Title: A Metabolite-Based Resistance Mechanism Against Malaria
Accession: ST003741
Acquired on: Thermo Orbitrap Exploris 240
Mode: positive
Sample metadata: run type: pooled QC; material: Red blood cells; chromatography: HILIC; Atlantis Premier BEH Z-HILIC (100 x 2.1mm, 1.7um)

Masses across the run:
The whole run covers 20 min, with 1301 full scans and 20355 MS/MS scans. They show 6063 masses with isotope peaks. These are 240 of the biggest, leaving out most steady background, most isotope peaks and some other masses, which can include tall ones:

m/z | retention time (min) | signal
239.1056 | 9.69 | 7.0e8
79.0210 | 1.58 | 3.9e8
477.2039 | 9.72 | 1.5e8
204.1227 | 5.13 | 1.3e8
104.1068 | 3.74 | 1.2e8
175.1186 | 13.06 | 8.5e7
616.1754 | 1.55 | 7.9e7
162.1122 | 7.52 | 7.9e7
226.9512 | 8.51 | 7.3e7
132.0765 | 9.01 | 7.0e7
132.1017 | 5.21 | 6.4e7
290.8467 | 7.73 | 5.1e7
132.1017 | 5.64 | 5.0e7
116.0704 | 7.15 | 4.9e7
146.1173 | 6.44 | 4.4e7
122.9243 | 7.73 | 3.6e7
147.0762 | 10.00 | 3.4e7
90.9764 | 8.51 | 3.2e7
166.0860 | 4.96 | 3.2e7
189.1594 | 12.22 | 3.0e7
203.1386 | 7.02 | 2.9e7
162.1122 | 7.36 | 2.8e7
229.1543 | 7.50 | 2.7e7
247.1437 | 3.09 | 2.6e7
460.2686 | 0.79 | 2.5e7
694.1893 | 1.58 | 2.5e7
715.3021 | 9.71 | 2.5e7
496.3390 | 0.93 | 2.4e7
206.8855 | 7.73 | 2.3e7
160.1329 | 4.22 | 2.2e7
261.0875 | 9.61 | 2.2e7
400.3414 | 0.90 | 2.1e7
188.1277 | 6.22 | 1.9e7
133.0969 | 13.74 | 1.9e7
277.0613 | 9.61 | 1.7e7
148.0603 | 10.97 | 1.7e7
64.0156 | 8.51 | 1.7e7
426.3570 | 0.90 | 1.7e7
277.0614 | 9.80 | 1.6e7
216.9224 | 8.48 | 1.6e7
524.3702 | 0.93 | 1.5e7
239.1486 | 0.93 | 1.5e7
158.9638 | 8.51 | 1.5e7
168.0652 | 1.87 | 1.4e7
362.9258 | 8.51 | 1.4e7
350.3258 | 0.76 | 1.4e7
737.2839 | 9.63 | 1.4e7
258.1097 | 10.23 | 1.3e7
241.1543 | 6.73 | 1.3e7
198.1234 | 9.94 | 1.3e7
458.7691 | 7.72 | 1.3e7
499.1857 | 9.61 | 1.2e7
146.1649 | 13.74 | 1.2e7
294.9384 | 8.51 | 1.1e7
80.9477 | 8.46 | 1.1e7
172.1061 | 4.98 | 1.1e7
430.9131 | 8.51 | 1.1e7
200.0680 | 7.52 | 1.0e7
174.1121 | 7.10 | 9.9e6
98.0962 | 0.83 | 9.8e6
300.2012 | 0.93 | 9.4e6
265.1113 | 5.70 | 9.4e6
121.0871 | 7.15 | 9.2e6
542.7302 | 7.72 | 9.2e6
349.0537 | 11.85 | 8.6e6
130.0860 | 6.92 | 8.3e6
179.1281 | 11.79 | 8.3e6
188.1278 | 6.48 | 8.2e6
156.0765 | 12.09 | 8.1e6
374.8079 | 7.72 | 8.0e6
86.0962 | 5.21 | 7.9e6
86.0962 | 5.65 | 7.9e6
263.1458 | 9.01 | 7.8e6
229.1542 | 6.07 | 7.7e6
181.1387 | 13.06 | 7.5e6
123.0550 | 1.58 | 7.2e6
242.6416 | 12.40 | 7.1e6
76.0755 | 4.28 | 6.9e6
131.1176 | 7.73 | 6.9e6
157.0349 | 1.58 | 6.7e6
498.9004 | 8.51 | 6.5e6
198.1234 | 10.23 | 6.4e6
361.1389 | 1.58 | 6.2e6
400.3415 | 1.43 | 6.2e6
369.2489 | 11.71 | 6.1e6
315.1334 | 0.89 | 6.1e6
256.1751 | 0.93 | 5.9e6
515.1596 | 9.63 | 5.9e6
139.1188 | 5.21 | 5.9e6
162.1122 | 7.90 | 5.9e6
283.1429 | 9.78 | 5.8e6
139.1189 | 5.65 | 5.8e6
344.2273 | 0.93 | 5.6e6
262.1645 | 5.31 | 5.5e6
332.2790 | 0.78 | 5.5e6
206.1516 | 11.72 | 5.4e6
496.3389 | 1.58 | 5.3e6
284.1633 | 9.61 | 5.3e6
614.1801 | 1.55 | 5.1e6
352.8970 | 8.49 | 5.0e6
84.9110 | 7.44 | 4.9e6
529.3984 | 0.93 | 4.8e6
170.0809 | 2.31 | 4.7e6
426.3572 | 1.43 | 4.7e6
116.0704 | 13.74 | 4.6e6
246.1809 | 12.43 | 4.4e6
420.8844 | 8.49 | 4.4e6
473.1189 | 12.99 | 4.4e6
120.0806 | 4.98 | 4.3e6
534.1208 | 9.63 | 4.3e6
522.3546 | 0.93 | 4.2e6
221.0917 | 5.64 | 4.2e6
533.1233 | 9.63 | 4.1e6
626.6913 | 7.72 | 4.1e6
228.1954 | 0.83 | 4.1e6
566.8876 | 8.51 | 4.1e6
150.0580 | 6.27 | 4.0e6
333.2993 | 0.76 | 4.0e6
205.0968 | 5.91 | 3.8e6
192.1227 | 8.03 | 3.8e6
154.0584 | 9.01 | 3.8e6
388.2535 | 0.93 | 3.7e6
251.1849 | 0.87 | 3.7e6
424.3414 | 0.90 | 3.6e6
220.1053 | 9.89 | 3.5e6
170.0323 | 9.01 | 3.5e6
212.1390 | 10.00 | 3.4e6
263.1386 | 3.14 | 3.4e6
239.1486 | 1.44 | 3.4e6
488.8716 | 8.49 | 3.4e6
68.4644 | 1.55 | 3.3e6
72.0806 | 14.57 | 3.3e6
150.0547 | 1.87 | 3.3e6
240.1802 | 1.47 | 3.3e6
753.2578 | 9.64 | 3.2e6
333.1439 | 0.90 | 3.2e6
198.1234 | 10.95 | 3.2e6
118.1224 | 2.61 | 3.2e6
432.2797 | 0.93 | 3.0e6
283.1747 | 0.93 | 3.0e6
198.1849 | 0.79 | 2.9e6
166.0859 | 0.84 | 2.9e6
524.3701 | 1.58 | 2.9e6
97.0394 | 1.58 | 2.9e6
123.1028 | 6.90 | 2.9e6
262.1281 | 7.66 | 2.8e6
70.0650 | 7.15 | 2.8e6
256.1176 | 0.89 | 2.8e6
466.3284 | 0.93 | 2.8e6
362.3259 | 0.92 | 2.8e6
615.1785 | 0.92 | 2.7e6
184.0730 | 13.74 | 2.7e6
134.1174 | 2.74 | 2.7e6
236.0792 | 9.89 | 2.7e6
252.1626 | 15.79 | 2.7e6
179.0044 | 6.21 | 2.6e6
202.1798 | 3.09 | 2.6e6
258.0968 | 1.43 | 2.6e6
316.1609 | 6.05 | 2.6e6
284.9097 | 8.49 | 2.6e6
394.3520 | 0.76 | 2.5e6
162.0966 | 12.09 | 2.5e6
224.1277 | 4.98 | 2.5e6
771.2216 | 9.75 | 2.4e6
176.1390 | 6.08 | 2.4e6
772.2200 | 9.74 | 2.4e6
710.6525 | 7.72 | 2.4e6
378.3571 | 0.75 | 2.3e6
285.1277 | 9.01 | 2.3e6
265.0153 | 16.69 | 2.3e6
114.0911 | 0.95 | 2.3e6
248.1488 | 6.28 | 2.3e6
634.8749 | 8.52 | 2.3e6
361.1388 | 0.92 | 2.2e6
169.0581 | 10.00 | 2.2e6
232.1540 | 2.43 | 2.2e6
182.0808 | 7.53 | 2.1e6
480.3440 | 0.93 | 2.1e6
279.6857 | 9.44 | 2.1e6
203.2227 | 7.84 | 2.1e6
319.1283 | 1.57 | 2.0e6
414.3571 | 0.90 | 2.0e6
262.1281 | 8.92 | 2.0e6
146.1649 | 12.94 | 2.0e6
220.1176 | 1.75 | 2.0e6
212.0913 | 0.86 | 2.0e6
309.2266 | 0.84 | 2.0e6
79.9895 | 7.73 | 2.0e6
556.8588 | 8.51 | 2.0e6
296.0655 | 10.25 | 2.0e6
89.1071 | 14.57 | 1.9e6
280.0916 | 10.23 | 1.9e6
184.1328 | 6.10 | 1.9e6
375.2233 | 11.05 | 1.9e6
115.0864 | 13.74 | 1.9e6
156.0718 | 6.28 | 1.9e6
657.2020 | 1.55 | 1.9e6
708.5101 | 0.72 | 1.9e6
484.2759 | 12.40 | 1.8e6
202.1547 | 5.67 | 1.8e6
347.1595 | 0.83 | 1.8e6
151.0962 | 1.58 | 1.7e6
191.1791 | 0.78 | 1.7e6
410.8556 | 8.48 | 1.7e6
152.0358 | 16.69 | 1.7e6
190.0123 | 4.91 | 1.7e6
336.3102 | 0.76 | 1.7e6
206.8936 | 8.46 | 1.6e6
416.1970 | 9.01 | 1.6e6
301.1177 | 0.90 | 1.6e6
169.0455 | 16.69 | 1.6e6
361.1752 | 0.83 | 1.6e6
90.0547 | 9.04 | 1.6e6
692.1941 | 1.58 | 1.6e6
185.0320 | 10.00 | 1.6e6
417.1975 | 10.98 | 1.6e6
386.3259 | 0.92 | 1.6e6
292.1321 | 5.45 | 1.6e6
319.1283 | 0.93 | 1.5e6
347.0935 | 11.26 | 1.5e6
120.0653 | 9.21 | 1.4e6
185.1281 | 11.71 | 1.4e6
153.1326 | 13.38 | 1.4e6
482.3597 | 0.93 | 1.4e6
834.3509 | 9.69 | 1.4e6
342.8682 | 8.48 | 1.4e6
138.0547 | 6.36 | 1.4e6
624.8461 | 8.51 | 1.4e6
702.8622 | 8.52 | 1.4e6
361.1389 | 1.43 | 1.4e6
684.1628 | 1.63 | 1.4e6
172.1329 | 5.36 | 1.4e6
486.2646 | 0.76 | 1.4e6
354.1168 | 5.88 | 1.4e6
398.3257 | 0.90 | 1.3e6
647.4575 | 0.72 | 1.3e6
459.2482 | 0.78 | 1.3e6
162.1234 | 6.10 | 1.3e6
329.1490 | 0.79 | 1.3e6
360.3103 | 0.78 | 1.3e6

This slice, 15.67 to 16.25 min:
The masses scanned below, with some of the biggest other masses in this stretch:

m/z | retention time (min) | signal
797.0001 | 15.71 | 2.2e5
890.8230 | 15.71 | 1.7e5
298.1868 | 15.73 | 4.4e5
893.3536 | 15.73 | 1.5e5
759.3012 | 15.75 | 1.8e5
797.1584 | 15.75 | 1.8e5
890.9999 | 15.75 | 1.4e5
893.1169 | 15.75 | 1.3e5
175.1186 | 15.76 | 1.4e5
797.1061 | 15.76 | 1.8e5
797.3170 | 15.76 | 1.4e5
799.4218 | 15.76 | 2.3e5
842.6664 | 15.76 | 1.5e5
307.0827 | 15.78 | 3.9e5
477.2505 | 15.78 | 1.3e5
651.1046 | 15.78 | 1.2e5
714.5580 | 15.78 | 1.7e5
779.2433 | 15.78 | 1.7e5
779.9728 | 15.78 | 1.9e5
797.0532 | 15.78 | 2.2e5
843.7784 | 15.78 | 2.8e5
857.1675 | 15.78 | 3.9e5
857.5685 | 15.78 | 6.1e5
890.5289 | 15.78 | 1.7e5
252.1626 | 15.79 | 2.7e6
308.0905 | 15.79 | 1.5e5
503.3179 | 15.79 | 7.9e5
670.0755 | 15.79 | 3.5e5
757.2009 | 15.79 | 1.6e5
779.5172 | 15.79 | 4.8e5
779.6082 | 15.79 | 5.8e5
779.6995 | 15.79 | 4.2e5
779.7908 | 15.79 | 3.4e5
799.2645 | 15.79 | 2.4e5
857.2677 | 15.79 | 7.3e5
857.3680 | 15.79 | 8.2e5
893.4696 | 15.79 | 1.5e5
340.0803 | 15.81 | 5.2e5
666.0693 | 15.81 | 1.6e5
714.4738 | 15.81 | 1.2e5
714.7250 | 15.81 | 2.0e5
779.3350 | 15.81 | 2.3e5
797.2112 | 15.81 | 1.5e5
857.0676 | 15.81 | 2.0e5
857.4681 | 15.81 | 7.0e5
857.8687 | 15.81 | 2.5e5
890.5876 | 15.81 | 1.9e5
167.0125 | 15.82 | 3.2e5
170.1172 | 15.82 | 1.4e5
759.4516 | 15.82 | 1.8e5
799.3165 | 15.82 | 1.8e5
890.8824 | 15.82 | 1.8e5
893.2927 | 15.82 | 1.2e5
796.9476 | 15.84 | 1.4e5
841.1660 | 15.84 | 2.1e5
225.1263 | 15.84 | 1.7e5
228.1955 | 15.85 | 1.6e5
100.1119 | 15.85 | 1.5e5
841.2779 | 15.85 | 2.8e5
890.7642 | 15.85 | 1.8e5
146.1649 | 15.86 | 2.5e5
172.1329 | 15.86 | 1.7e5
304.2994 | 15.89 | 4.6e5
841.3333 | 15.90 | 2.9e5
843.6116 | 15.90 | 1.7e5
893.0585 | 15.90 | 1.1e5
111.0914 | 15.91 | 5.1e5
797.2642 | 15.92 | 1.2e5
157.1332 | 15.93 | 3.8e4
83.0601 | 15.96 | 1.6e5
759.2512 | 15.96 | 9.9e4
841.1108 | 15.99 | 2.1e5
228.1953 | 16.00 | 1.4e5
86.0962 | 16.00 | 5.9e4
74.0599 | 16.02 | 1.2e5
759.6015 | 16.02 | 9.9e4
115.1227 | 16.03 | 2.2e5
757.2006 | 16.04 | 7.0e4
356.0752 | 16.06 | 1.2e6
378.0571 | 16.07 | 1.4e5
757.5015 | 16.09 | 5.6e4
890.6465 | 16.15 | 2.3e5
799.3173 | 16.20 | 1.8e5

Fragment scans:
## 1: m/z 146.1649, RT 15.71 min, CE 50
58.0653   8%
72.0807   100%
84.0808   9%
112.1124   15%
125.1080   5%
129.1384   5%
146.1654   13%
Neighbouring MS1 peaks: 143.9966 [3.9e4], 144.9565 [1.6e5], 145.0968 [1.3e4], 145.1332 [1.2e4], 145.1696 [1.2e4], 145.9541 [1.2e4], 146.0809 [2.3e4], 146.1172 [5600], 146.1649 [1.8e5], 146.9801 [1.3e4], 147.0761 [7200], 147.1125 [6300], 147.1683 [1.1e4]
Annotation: Best structure, with high confidence: spermidine, NCCCCNCCCN (C7H19N3, [M+H]+). Likely class: Organonitrogen compounds.
Annotated peaks: 58.0653 C3H8N+ loss of C4H12N2; 72.0807 C4H10N+ (*CCCCN); 129.1384 C7H17N2+ loss of NH3; 146.1654 precursor
Ranked candidates for C7H19N3 [M+H]+: spermidine, NCCCCNCCCN: 0.94; not listed: 0.06

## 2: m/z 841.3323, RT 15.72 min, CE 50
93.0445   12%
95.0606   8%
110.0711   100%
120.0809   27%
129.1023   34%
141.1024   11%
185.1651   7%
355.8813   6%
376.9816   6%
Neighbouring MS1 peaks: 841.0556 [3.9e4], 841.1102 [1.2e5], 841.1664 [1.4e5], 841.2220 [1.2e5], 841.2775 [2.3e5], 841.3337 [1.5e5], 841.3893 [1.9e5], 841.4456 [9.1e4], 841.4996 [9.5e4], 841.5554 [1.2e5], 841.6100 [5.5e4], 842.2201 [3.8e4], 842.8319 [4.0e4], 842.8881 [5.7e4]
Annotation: No formula scored well. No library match. The spectrum may be mixed.

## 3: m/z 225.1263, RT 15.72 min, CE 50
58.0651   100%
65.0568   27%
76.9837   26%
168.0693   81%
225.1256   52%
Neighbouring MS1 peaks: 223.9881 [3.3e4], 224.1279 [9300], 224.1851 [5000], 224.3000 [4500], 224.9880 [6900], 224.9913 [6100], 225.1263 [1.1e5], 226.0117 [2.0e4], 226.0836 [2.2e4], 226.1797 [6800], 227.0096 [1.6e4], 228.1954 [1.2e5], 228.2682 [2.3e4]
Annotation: C8H21N2O3S+; most likely C8H20N2O3S as [M+H]+. No structure assigned.
Annotated peaks: 58.0651 C3H8N+; 168.0693 C5H14NO3S+ loss of C3H7N; 225.1256 precursor

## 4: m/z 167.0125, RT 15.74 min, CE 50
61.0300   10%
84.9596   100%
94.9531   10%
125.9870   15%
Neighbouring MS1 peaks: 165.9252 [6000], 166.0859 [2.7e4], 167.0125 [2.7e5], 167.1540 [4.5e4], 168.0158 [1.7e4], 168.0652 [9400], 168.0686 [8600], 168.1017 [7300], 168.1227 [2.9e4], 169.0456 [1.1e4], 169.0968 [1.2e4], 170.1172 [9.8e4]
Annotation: Reads as inorganic or metal-containing ion.

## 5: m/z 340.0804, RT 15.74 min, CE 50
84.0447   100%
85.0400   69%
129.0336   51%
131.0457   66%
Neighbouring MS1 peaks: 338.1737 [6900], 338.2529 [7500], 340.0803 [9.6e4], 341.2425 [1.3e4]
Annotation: [M+H]+ of C10H17N3O8S; a weak lead is NC(CCC(=O)NC(CS(=O)O)C(=O)NCC(=O)O)C(=O)O or something close to it. A better scan would help confirm this.
Annotated peaks: 84.0447 C4H6NO+; 85.0400 C3H5N2O+; 129.0336 C9H5O+; 131.0457 C4H7N2O3+

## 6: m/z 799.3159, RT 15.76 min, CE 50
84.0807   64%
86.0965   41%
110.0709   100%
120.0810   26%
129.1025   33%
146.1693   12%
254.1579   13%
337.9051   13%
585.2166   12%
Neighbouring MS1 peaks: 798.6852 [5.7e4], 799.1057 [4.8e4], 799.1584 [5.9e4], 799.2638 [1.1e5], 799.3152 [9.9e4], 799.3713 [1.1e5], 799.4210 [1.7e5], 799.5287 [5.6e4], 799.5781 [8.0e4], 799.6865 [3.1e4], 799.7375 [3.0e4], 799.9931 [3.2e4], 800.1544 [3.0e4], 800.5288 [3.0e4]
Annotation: No formula scored well. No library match. The spectrum may be mixed.

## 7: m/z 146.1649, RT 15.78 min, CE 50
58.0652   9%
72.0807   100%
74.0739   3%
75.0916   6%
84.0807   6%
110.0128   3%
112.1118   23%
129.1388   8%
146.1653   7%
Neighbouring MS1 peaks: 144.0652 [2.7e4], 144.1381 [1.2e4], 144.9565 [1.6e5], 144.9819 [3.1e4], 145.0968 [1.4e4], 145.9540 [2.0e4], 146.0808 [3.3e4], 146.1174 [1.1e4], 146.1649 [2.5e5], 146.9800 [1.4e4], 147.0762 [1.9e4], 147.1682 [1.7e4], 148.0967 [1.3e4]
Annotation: C7H19N3, seen as [M+H]+. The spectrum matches spermidine, C(N)CCCNCCCN (MSI level 2). Class: Organonitrogen compounds.
Annotated peaks: 58.0652 C3H8N+ loss of C4H12N2; 72.0807 C4H10N+ (*CCCCN); 75.0916 C3H11N2+ loss of C4H9N; 129.1388 C7H17N2+ loss of NH3; 146.1653 precursor

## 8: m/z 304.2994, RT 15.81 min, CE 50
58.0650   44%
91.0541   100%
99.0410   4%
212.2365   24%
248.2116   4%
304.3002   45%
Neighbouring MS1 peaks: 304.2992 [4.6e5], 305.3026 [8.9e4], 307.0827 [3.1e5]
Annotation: The ion is C21H38N+.
Annotated peaks: 58.0650 C3H8N+; 91.0541 C7H7+; 212.2365 C14H30N+ loss of C7H8; 304.3002 precursor

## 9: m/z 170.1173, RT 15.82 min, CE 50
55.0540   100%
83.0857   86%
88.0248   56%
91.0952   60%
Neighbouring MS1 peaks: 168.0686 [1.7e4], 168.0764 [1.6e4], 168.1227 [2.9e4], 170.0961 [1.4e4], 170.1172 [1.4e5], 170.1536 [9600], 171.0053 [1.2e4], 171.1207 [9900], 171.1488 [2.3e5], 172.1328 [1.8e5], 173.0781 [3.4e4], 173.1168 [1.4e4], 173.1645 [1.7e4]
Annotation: The ion is C9H16NO2+.
Annotated peaks: 55.0540 C4H7+; 83.0857 C6H11+ loss of C3H5NO2

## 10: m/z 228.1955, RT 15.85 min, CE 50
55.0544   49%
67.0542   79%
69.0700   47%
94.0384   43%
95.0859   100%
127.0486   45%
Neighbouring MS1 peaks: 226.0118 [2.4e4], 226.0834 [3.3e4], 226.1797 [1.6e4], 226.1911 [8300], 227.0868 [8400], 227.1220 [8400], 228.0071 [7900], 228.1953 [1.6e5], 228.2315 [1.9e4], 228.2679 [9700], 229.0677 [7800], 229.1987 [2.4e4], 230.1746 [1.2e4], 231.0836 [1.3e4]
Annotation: The ion is C13H26NO2+.
Annotated peaks: 55.0544 C4H7+; 67.0542 C5H7+; 69.0700 C5H9+; 95.0859 C7H11+

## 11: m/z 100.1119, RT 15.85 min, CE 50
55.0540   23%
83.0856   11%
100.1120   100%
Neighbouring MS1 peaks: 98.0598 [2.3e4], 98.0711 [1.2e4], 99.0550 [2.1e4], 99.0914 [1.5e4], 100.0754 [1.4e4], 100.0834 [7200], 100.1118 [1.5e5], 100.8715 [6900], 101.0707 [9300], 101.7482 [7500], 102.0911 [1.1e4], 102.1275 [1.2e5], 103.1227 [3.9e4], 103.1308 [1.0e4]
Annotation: The ion is C6H14N+.
Annotated peaks: 55.0540 C4H7+ loss of C2H7N; 83.0856 C6H11+ loss of NH3; 100.1120 precursor

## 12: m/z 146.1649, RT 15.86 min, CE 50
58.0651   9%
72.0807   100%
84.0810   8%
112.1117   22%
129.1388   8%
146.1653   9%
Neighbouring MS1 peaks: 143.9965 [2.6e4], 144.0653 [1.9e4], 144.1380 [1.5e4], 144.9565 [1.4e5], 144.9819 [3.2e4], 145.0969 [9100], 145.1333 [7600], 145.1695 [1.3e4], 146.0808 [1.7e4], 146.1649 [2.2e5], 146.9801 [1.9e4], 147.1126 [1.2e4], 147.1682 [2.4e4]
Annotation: Neutral formula C7H19N3 ([M+H]+); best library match spermidine, SMILES NCCCCNCCCN. Belongs to Organic nitrogen compounds / Organonitrogen compounds.
Annotated peaks: 58.0651 C3H8N+ loss of C4H12N2; 72.0807 C4H10N+ (*CCCCN); 129.1388 C7H17N2+ loss of NH3; 146.1653 precursor

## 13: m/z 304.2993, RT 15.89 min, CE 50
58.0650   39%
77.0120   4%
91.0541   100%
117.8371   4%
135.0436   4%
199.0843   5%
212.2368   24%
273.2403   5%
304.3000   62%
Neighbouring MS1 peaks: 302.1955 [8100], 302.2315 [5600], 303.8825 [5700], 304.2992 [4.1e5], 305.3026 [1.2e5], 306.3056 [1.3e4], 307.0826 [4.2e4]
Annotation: Benzododecinium, CCCCCCCCCCCC[N+](C)(C)Cc1ccccc1 or a close isomer (C21H38N, [M]+).
Annotated peaks: 58.0650 C3H8N+; 91.0541 C7H7+; 212.2368 C14H30N+ loss of C7H8; 304.3000 precursor

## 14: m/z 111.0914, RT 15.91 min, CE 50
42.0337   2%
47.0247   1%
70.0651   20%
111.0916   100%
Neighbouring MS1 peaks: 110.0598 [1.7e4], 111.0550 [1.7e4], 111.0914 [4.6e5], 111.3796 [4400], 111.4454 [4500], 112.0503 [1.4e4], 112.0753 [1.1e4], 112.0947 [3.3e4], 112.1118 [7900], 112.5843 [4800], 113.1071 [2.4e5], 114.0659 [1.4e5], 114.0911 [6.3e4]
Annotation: The ion is C6H11N2+.
Annotated peaks: 42.0337 C2H4N+ loss of C4H7N; 70.0651 C4H8N+ loss of C2H3N; 111.0916 precursor

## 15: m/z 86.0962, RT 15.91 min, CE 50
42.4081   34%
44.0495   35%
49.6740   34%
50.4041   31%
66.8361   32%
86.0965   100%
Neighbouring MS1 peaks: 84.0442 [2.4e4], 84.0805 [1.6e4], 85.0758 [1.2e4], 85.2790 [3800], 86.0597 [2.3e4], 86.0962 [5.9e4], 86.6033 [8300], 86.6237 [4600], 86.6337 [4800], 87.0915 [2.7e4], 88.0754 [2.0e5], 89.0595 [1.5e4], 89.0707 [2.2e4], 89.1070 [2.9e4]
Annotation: The ion is C5H12N+. May be an in-source fragment.

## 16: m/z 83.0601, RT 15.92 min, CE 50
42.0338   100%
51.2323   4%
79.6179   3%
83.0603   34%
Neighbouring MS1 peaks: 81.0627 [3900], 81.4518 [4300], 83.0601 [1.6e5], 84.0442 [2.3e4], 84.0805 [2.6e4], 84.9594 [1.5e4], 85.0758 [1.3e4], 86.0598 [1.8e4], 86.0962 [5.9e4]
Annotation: The ion is C4H7N2+. A better scan would help confirm this.
Annotated peaks: 42.0338 C2H4N+ loss of C2H3N; 83.0603 precursor

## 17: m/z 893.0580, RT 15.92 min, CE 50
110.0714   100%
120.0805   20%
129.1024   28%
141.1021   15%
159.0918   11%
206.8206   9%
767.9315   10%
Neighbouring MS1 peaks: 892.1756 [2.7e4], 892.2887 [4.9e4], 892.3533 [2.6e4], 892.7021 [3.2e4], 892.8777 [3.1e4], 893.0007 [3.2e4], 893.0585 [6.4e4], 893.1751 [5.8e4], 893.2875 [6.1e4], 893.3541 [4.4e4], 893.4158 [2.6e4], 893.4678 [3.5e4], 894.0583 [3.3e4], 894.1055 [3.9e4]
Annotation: No formula scored well. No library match. The spectrum may be mixed.

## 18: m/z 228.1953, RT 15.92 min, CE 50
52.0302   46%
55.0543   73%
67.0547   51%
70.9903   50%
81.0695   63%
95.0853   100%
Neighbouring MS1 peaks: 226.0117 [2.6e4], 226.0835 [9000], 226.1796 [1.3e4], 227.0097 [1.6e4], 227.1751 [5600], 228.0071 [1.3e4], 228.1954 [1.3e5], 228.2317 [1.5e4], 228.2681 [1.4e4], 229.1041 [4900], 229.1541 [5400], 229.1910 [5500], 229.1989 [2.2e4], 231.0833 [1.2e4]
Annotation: The ion is C13H26NO2+.
Annotated peaks: 55.0543 C4H7+; 67.0547 C5H7+; 81.0695 C6H9+; 95.0853 C7H11+

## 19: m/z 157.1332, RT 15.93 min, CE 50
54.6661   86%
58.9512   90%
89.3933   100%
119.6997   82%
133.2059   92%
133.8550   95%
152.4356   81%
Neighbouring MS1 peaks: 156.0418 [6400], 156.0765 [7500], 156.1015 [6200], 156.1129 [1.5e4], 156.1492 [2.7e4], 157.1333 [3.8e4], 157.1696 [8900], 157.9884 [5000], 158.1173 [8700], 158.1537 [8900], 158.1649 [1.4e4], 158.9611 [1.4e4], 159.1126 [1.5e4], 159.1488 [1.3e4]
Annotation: The ion is C8H17N2O+. A better scan would help confirm this. Some main peaks are unassigned, so the spectrum may be mixed.

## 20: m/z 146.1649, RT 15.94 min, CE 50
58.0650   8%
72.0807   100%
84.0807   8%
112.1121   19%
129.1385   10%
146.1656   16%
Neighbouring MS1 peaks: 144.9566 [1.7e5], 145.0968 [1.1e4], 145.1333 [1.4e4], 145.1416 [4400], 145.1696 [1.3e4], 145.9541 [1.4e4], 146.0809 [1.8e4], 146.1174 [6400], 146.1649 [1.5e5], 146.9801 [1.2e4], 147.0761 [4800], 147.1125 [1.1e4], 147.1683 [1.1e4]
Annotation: [M+H]+, C7H19N3, C(CN)CCNCCCN, spermidine [level 2].
Annotated peaks: 58.0650 C3H8N+ loss of C4H12N2; 72.0807 C4H10N+ (*CCCCN); 129.1385 C7H17N2+ loss of NH3; 146.1656 precursor

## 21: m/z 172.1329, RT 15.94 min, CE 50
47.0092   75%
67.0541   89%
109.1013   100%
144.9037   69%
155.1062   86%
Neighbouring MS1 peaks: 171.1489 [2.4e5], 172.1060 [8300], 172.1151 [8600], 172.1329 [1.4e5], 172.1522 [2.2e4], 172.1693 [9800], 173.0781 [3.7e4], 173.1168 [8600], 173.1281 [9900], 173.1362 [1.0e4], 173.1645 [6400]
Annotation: The ion is C9H18NO2+.
Annotated peaks: 67.0541 C5H7+; 109.1013 C8H13+ loss of CH5NO2; 155.1062 C9H15O2+ loss of NH3

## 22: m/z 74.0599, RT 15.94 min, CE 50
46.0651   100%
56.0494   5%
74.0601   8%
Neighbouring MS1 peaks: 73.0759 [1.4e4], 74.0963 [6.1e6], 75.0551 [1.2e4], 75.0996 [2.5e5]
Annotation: [M+H]+ of C3H7NO; best candidate, uncertain: Dimethylformamide, CN(C)C=O. The spectrum may be mixed.
Annotated peaks: 46.0651 C2H8N+ loss of CO; 56.0494 C3H6N+ loss of H2O; 74.0601 precursor
Ranked candidates for C3H7NO [M+H]+: Dimethylformamide, CN(C)C=O: 0.53; N-Methylacetamide, CNC(C)=O: 0.13; Aminoacetone, CC(=O)CN: 0.04; Propanamide, CCC(N)=O: 0.03; not listed: 0.27

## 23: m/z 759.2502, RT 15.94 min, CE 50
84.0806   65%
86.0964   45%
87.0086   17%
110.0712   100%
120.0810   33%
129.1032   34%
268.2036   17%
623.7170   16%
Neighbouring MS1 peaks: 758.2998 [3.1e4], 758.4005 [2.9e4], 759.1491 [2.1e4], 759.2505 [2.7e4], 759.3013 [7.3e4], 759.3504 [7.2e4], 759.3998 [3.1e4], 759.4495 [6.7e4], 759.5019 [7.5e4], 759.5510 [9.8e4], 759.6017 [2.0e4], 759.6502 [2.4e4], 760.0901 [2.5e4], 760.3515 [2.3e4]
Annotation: No formula scored well. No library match. The spectrum may be mixed.

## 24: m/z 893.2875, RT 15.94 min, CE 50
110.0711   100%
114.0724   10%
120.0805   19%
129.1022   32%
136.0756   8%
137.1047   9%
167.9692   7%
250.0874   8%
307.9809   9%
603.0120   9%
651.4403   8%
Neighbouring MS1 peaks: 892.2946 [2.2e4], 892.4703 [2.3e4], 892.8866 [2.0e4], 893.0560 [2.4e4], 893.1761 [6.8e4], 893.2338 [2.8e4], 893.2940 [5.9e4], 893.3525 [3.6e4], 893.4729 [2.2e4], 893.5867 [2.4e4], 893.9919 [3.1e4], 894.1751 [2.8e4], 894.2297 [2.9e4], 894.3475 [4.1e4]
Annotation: No formula scored well. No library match. The spectrum may be mixed.

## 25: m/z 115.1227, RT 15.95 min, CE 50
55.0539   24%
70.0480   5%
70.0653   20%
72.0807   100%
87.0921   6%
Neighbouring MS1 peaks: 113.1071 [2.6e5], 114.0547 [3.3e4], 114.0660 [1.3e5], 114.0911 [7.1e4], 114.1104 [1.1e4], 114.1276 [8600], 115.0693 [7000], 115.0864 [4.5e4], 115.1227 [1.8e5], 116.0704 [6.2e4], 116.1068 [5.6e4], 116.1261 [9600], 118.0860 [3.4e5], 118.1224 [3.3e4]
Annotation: C6H15N2+; most likely C6H14N2 as [M+H]+. No structure assigned.
Annotated peaks: 55.0539 C4H7+ loss of C2H8N2; 70.0653 C4H8N+ loss of C2H7N; 72.0807 C4H10N+ loss of C2H5N; 87.0921 C4H11N2+ loss of C2H4
Ranked candidates for C6H14N2 [M+H]+: 2,4,5-trimethylimidazolidine, CC1NC(C)C(C)N1: 0.05; 2-methyl-1,3-diazepane, CC1NCCCCN1: 0.04; N'-ethenylbutane-1,4-diamine, C=CNCCCCN: 0.04; 2-(aziridin-1-yl)-2-methylpropan-1-amine, CC(C)(CN)N1CC1: 0.03; not listed: 0.84

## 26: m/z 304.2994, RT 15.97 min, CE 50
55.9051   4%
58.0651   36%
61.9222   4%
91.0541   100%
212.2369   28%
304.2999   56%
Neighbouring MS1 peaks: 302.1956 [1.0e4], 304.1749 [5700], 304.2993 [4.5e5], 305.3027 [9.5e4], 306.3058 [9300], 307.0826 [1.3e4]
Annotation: The ion is C21H38N+. Likely class: Benzene and substituted derivatives.
Annotated peaks: 58.0651 C3H8N+; 91.0541 C7H7+; 212.2369 C14H30N+ loss of C7H8; 304.2999 precursor

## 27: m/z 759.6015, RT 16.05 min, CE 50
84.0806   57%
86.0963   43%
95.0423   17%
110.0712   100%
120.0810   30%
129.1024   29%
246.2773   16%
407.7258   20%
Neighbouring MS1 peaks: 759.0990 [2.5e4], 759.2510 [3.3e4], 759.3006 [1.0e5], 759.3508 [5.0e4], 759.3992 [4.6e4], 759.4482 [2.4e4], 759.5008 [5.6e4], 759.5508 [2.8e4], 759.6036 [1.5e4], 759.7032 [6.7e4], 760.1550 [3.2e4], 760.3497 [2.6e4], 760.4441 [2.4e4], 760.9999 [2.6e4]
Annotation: No formula scored well. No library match. The spectrum may be mixed.

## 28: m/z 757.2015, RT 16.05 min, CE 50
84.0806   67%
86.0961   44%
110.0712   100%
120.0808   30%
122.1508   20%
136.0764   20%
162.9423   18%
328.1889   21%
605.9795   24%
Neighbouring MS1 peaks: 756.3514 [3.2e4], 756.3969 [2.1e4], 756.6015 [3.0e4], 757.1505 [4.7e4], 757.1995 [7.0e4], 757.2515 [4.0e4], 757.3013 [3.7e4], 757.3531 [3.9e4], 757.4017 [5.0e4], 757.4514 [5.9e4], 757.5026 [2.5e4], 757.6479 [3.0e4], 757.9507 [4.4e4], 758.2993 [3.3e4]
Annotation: No formula scored well. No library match. The spectrum may be mixed.

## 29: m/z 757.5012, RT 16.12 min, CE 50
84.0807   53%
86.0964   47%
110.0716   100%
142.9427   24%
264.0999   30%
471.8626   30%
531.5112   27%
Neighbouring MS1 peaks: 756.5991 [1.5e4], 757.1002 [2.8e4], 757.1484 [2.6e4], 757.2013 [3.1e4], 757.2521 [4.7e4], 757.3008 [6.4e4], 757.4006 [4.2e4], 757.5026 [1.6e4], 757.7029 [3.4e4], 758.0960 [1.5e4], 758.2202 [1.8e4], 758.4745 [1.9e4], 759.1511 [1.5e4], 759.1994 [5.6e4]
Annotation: No formula scored well. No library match. The spectrum may be mixed.

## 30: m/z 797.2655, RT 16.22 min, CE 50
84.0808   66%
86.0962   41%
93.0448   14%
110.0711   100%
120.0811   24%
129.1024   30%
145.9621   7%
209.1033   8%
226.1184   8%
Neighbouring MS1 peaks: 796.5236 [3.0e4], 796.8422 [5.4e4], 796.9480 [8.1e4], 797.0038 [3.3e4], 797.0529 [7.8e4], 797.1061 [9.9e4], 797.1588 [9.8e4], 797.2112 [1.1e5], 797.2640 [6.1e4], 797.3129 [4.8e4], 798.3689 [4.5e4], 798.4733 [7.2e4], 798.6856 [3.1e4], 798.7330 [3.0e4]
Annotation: No formula scored well. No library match. The spectrum may be mixed.

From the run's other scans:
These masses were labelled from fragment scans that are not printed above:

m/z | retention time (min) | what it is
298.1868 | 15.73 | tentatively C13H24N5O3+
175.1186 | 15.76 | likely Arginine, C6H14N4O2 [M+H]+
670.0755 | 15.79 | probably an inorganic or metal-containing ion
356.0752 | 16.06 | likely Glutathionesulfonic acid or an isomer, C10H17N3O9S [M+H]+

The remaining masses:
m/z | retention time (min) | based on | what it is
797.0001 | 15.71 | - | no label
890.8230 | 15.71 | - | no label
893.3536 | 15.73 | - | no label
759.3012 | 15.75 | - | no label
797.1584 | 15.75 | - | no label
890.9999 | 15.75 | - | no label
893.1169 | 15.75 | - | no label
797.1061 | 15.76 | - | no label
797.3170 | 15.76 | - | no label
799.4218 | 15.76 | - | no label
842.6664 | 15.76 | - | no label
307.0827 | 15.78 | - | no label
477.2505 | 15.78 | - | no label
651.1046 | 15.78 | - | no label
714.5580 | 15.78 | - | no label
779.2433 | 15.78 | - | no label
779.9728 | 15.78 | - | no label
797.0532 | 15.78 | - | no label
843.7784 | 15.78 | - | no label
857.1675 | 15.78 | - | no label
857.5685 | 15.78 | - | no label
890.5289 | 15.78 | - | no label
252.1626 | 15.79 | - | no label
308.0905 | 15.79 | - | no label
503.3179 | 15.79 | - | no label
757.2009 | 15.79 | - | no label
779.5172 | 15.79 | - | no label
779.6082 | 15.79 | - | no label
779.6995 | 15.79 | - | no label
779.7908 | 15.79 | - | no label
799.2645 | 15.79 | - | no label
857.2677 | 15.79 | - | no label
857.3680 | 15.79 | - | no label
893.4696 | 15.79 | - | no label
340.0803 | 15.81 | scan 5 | tentatively NC(CCC(=O)NC(CS(=O)O)C(=O)NCC(=O)O)C(=O)O or an isomer, C10H17N3O8S [M+H]+
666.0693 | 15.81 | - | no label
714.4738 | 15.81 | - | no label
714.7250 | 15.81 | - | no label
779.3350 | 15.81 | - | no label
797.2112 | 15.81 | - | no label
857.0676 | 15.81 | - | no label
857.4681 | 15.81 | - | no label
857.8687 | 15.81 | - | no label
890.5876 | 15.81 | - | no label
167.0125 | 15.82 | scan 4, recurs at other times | probably an inorganic or metal-containing ion (perhaps background, or a peak's tail)
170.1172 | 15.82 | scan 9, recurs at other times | C9H16NO2+ (perhaps background, or a peak's tail)
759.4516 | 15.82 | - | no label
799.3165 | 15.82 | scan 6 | no label
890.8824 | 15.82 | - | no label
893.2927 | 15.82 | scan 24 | no label
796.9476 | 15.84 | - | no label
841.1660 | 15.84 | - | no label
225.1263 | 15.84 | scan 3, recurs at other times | probably C8H20N2O3S [M+H]+ (perhaps background, or a peak's tail)
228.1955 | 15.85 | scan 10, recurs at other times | C13H26NO2+ (perhaps background, or a peak's tail)
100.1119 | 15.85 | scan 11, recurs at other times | C6H14N+ (perhaps background, or a peak's tail)
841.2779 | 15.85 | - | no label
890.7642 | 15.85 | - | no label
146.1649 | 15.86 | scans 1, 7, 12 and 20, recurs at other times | spermidine, C7H19N3 [M+H]+ (perhaps background, or a peak's tail)
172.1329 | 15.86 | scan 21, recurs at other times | C9H18NO2+ (perhaps background, or a peak's tail)
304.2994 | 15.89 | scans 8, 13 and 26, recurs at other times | Benzododecinium or an isomer, C21H38N [M]+, usually a lab contaminant (perhaps background, or a peak's tail)
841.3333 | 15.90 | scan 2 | no label
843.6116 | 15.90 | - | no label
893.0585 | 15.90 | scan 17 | no label
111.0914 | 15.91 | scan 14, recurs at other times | C6H11N2+ (perhaps background, or a peak's tail)
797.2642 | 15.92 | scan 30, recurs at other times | no label (perhaps background, or a peak's tail)
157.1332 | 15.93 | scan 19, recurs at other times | probably C8H17N2O+ (the spectrum may be mixed) (perhaps background, or a peak's tail)
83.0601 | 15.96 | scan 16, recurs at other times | probably C4H7N2+ (perhaps background, or a peak's tail)
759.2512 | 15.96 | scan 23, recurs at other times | no label (perhaps background, or a peak's tail)
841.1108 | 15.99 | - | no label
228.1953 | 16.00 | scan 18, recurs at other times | C13H26NO2+ (perhaps background, or a peak's tail)
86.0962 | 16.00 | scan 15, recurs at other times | probably C5H12N+ (perhaps background, or a peak's tail)
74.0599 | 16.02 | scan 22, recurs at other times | tentatively Dimethylformamide, C3H7NO [M+H]+ (the spectrum may be mixed), usually a lab contaminant (perhaps background, or a peak's tail)
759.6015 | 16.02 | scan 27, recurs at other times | no label (perhaps background, or a peak's tail)
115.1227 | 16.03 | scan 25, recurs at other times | probably C6H14N2 [M+H]+ (perhaps background, or a peak's tail)
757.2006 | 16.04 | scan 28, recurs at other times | no label (perhaps background, or a peak's tail)
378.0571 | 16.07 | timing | probably [M+Na]+ of the molecule that gives 356.0752 (likely Glutathionesulfonic acid or an isomer)
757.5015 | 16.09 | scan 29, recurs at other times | no label (perhaps background, or a peak's tail)
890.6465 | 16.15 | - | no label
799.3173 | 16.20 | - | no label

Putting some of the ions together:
- At 16.06 min, 2 masses probably come from one molecule, likely Glutathionesulfonic acid or an isomer (C10H17N3O9S): 356.0752 [M+H]+ and 378.0571 [M+Na]+.